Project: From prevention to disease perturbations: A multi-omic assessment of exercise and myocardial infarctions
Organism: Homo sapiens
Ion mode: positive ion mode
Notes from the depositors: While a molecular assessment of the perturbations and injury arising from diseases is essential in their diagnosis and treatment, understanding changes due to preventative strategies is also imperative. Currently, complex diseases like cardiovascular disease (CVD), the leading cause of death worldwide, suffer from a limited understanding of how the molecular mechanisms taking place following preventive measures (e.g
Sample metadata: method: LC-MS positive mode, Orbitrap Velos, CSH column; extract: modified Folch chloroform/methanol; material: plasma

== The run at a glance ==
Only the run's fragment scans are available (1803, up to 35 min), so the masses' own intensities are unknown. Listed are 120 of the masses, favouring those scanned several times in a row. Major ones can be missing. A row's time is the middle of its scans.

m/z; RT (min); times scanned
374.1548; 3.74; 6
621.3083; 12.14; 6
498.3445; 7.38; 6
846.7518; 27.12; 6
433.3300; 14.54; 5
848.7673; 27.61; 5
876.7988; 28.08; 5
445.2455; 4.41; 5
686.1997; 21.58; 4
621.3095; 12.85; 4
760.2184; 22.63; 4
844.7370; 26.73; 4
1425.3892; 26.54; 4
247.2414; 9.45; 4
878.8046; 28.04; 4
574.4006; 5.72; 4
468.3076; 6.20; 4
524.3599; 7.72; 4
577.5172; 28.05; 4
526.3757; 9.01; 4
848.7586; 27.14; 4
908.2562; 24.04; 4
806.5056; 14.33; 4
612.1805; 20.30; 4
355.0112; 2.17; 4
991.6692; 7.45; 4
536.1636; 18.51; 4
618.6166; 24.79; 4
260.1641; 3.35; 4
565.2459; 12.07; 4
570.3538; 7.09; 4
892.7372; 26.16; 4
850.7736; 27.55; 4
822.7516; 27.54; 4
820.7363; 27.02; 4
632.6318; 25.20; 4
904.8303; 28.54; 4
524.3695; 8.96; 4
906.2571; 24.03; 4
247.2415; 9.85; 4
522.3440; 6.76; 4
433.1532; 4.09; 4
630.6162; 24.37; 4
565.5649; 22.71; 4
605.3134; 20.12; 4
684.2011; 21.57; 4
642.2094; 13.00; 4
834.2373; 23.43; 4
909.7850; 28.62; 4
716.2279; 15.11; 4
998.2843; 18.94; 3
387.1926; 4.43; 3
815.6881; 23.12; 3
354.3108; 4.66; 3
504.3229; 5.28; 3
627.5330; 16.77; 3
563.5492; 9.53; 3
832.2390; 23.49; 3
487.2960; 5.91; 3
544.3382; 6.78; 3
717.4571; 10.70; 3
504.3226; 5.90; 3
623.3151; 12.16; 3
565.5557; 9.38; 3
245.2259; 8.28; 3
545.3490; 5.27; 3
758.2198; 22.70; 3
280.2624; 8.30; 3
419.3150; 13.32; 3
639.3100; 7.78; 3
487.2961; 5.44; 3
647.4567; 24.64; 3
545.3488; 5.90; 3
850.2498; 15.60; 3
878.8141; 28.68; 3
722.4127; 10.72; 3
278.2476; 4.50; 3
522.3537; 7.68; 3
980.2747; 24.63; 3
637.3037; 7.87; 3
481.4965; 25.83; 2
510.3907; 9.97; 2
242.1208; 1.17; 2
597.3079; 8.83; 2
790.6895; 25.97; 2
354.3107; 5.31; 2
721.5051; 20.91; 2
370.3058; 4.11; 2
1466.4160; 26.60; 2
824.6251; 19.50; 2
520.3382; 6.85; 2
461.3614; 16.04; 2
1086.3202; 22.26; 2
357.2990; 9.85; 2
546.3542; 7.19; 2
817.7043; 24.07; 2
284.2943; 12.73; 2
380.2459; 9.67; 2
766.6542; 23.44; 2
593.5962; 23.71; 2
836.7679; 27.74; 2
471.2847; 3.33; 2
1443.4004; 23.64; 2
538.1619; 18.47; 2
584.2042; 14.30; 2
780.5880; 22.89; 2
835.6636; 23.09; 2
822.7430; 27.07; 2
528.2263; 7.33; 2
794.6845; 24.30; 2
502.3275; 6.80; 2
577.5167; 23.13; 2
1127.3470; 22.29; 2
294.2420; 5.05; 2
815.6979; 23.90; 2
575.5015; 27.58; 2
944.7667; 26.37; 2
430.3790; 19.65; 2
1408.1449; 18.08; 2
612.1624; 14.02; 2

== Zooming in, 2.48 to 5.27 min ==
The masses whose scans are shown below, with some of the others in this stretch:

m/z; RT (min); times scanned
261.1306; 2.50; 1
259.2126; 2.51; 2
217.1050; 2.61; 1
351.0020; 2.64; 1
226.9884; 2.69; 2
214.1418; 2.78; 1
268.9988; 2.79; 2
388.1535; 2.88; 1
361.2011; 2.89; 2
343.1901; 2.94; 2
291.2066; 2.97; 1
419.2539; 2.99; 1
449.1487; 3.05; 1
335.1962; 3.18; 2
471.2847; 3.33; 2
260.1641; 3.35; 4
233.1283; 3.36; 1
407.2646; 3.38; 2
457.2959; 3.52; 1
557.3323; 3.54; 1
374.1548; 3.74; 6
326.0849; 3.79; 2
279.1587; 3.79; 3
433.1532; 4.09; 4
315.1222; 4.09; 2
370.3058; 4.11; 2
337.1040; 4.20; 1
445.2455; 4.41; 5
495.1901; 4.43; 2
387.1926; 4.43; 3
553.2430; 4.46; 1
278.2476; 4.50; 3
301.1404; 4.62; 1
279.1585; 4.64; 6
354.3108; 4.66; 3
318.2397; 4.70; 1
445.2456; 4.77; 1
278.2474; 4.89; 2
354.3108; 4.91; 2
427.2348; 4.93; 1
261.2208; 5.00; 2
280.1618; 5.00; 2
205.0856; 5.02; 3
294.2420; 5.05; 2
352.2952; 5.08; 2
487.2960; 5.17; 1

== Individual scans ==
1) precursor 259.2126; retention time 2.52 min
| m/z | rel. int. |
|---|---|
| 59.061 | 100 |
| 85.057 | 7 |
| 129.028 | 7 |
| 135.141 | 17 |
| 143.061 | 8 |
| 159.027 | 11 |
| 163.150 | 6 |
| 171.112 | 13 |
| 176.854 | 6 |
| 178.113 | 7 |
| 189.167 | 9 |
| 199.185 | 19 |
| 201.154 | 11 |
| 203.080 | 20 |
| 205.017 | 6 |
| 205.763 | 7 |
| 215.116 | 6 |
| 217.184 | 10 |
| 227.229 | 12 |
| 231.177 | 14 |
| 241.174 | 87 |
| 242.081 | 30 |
Low-mass fragments fit 59.061 C2H7N2+.

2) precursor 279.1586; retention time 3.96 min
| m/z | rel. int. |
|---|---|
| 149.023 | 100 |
Ion C16H23O4+, likely [M+H]+ of C16H22O4; structure open. Likely class: Benzene and substituted derivatives.

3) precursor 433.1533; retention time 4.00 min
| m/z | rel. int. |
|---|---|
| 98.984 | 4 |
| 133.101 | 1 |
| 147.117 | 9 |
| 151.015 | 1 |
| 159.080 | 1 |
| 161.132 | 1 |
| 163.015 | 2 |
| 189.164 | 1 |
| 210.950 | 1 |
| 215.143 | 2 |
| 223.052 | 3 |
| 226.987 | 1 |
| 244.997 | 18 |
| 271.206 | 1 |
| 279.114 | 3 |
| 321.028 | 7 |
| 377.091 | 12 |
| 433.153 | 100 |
Mass differences fit C4H8 to 377.091. Low-mass fragments fit 161.132 C12H17+, 147.117 C11H15+. Tentative formulas, best first: C19H31O7P2+, score 0.26.

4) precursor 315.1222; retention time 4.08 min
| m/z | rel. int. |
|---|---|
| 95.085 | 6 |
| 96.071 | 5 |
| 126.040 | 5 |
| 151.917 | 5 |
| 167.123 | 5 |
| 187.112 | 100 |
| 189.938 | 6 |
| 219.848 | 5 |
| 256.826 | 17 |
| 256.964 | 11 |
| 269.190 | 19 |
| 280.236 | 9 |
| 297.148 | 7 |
Low-mass fragments fit 95.085 C7H11+. Tentative formulas, best first: C18H19O5+, score 0.27.

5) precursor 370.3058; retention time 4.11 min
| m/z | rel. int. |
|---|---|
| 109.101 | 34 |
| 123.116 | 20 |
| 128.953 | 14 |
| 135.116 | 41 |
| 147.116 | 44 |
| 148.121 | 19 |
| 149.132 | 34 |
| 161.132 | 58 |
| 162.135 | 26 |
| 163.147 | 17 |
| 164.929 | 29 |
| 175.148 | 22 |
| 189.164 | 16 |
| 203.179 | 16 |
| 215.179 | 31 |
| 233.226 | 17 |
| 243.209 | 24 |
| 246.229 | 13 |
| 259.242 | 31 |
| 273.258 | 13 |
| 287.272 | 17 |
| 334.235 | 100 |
Low-mass fragments fit 161.132 C12H17+, 135.116 C10H15+, 123.116 C9H15+, 109.101 C8H13+.

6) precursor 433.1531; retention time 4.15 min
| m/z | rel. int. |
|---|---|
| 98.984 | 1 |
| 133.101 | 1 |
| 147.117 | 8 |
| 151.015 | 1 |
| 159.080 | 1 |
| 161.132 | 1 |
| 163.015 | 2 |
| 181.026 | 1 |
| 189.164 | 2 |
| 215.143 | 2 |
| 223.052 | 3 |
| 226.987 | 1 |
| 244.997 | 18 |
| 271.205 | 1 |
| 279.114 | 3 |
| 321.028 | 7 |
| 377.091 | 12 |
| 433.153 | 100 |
Mass differences fit C4H8 to 377.091. Low-mass fragments fit 161.132 C12H17+, 147.117 C11H15+. Tentative formulas, best first: C19H31O7P2+, score 0.41; C24H27NaO4P+, score 0.11.

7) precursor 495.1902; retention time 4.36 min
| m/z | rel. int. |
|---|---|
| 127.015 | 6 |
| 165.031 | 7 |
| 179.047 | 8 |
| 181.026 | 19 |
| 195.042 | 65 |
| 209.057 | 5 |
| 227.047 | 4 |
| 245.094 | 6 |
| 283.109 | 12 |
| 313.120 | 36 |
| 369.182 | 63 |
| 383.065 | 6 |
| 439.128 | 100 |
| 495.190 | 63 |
Mass differences fit C4H8 to 439.128. Tentative formulas, best first: C21H37O9P2+, score 0.54. If right, neutral C21H36O9P2, [M+H]+.

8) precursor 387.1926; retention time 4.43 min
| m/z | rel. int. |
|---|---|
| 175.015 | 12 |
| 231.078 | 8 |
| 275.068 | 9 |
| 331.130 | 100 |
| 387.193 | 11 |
Mass differences fit C4H8 to 331.130. Tentative formulas, best first: C19H32O6P+, score 0.20.

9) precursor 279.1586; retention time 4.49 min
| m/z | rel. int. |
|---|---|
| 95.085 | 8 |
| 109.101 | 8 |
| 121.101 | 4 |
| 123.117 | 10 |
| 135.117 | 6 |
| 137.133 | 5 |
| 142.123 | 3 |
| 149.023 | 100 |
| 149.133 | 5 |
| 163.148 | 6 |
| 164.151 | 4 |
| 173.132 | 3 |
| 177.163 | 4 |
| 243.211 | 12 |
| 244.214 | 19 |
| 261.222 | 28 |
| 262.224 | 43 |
Ion C16H23O4+, likely [M+H]+ of C16H22O4; structure open. Likely class: Benzene and substituted derivatives. This scan alone may not settle the call.

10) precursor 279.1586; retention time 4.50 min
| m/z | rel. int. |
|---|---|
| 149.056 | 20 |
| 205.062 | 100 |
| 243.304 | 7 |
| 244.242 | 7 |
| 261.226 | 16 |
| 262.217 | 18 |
The ion is C16H23O4+. This scan alone may not settle the call. Much of the strong signal is not assigned to this ion.

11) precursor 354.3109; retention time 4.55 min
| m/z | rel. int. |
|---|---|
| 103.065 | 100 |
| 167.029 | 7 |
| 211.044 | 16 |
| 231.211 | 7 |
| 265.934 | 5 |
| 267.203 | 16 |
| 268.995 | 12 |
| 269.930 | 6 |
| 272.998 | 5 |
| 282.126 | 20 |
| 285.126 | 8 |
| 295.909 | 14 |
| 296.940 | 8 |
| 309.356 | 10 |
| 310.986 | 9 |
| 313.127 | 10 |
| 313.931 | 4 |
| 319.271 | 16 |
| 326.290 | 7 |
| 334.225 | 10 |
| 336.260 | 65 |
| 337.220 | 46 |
Likely siloxane background ion. This scan alone may not settle the call.

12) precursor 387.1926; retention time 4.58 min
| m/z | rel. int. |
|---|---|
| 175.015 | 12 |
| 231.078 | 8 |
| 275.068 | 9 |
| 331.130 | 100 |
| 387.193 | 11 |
Mass differences fit C4H8 to 331.130. Tentative formulas, best first: C19H32O6P+, score 0.21.

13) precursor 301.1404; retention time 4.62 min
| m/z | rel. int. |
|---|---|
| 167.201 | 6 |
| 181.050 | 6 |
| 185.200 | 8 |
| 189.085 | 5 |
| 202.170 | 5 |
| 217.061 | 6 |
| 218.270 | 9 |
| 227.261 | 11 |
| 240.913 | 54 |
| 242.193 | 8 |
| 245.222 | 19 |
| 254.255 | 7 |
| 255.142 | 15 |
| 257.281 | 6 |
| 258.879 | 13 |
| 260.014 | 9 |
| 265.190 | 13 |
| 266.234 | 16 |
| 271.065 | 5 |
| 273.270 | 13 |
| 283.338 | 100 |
The ion is C16H22NaO4+. Another ion of the same compound would help confirm this.

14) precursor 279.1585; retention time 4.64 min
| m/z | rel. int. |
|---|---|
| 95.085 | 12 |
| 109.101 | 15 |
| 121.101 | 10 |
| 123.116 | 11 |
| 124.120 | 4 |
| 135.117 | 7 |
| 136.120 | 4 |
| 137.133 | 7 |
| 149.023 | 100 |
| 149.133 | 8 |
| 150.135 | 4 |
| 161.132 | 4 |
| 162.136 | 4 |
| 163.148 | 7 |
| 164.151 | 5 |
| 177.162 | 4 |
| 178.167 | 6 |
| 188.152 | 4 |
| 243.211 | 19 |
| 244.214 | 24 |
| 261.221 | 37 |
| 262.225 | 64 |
Ion C16H23O4+, likely [M+H]+ of C16H22O4; structure open.

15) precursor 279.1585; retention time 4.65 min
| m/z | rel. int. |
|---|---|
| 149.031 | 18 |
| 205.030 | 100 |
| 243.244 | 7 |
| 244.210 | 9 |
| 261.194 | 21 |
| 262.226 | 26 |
The ion is C16H23O4+. This scan alone may not settle the call. Much of the strong signal is not assigned to this ion.

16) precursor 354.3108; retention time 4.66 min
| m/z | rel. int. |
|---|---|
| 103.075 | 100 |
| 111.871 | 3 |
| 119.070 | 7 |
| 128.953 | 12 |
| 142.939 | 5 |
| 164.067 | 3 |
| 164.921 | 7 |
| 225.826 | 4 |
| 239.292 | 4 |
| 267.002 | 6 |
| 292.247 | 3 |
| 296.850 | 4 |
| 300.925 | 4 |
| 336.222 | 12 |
Likely siloxane background ion. This scan alone may not settle the call.

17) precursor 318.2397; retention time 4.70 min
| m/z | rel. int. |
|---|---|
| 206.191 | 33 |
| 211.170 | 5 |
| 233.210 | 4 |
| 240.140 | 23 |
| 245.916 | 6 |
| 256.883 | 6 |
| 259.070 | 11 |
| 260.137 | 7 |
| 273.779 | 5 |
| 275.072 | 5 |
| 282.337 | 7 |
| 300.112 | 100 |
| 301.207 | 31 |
Tentative composition C18H33NNaO2+. Another ion of the same compound would help confirm this.

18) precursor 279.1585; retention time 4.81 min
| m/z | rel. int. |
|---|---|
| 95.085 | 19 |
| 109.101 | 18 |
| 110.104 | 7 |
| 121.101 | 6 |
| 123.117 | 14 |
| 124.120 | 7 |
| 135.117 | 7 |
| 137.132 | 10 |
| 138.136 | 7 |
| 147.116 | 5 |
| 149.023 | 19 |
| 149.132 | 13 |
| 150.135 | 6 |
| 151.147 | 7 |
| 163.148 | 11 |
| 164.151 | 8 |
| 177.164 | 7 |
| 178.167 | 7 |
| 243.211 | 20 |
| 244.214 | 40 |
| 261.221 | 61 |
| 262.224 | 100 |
Ion C16H23O4+, likely [M+H]+ of C16H22O4; structure open.

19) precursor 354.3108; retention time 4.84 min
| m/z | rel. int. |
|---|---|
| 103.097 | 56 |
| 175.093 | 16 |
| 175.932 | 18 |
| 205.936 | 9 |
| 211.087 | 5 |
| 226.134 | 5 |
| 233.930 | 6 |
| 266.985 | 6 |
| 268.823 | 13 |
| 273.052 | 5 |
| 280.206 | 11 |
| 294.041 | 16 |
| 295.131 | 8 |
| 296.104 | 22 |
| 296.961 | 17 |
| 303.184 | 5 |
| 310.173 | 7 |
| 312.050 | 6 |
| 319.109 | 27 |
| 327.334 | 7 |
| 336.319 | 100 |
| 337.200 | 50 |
Tentative composition C20H40N3O2+. This scan alone may not settle the call. Much of the strong signal is not assigned to this ion.

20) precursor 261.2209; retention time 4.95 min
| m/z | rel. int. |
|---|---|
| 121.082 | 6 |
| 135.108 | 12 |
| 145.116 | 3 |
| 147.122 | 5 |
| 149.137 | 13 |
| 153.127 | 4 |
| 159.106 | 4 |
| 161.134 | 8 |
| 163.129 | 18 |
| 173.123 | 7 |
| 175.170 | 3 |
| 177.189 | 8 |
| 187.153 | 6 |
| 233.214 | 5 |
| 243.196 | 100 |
The ion is C18H29O+. This scan alone may not settle the call. Much of the strong signal is not assigned to this ion.

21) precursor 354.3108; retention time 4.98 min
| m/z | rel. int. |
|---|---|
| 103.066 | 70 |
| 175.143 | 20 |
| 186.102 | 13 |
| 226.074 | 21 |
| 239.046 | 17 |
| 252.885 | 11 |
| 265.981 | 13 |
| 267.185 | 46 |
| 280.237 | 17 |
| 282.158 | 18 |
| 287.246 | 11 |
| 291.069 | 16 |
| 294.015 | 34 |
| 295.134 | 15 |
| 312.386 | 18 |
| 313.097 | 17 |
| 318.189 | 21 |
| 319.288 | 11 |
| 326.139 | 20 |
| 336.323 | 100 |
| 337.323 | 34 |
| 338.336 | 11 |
Tentative composition C20H40N3O2+. This scan alone may not settle the call. Much of the strong signal is not assigned to this ion.

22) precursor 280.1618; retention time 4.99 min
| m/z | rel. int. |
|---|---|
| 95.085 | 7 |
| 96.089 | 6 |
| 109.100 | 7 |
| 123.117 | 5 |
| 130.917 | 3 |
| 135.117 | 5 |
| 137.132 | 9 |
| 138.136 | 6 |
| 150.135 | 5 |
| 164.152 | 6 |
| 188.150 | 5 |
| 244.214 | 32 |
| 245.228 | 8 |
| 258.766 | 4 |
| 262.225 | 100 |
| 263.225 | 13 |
Low-mass fragments fit 123.117 C9H15+, 95.085 C7H11+.

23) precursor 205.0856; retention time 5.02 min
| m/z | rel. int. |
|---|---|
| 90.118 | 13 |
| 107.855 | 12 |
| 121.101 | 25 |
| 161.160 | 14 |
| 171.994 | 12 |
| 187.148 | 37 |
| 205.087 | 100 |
Tentative composition C12H13O3+. This scan alone may not settle the call.

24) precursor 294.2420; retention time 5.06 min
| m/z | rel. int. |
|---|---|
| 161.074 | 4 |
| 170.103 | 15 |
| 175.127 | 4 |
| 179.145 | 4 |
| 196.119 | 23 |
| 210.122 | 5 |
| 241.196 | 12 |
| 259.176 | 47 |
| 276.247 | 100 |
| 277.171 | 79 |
Tentative composition C18H32NO2+. Much of the strong signal is not assigned to this ion.

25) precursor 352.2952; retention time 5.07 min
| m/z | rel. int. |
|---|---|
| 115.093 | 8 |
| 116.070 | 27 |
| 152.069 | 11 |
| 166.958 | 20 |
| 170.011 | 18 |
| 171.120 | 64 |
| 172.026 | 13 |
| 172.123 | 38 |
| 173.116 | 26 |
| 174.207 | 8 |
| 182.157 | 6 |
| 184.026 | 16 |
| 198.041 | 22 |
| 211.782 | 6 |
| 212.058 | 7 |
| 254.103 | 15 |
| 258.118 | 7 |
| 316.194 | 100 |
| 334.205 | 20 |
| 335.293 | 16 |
The ion is C20H38N3O2+. This scan alone may not settle the call.

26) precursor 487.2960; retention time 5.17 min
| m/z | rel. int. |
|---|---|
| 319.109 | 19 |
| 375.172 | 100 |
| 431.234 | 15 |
Mass differences fit C4H8 to 431.234. [M+H]+ of C29H43O4P; best candidate, uncertain: CC(C)(C)c1cc2c(c(C(C)(C)C)c1)OP(=O)(O)Oc1c(cc(C(C)(C)C)cc1C(C)(C)C)C2. Likely class: Organic phosphoric acids and derivatives.
Structure candidates for C29H43O4P [M+H]+, most likely first: 0.54 CC(C)(C)c1cc2c(c(C(C)(C)C)c1)OP(=O)(O)Oc1c(cc(C(C)(C)C)cc1C(C)(C)C)C2; 0.04 CC(C)(C)c1ccc2c(C(C)(C)C)c1Cc1c(C(C)(C)C)ccc(c1C(C)(C)C)OP(=O)(O)O2; 0.04 COP1(=O)Oc2c(cc(C(C)(C)C)cc2C(C)(C)C)-c2cc(C(C)(C)C)cc(C(C)(C)C)c2O1; 0.04 CC(C)(C)c1cc2c(c(C(C)(C)C)c1)Cc1c(cc(C(C)(C)C)cc1C(C)(C)C)OP(=O)(O)O2; 0.34 something else

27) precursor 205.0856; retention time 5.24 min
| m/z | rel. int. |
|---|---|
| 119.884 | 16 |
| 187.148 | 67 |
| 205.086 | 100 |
Tentative composition C12H13O3+. This scan alone may not settle the call.

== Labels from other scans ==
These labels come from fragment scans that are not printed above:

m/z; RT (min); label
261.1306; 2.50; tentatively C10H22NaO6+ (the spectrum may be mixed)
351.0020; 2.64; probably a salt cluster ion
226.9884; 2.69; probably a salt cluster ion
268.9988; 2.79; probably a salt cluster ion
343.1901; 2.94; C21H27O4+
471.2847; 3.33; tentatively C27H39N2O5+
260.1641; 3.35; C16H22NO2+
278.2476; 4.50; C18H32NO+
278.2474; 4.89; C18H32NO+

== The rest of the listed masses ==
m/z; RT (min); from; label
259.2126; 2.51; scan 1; not assigned
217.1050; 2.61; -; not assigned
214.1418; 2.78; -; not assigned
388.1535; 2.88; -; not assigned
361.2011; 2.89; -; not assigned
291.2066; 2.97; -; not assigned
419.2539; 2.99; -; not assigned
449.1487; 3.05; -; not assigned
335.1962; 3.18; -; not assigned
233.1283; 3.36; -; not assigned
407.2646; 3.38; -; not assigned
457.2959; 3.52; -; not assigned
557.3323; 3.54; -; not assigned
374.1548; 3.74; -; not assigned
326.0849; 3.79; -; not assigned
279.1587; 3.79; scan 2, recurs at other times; probably C16H22O4 [M+H]+ (perhaps background, or a peak's tail)
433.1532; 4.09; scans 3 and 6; not assigned
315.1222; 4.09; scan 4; not assigned
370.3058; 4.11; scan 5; not assigned
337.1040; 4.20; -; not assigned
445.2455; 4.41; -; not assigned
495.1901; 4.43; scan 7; not assigned
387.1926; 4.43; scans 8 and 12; not assigned
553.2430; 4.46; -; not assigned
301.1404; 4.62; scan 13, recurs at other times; probably C16H22NaO4+ (perhaps background, or a peak's tail)
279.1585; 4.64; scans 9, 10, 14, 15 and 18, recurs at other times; probably C16H22O4 [M+H]+ (perhaps background, or a peak's tail)
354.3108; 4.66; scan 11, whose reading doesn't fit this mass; not assigned
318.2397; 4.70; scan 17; tentatively C18H33NNaO2+
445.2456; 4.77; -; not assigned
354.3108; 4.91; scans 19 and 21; tentatively C20H40N3O2+ (the spectrum may be mixed)
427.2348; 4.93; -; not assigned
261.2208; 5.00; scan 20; probably C18H29O+ (the spectrum may be mixed)
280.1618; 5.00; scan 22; not assigned
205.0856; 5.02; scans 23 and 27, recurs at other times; tentatively C12H13O3+ (perhaps background, or a peak's tail)
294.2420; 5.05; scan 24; tentatively C18H32NO2+ (the spectrum may be mixed)
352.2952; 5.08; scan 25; probably C20H38N3O2+
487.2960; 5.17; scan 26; tentatively CC(C)(C)c1cc2c(c(C(C)(C)C)c1)OP(=O)(O)Oc1c(cc(C(C)(C)C)cc1C(C)(C)C)C2, C29H43O4P [M+H]+, usually a lab contaminant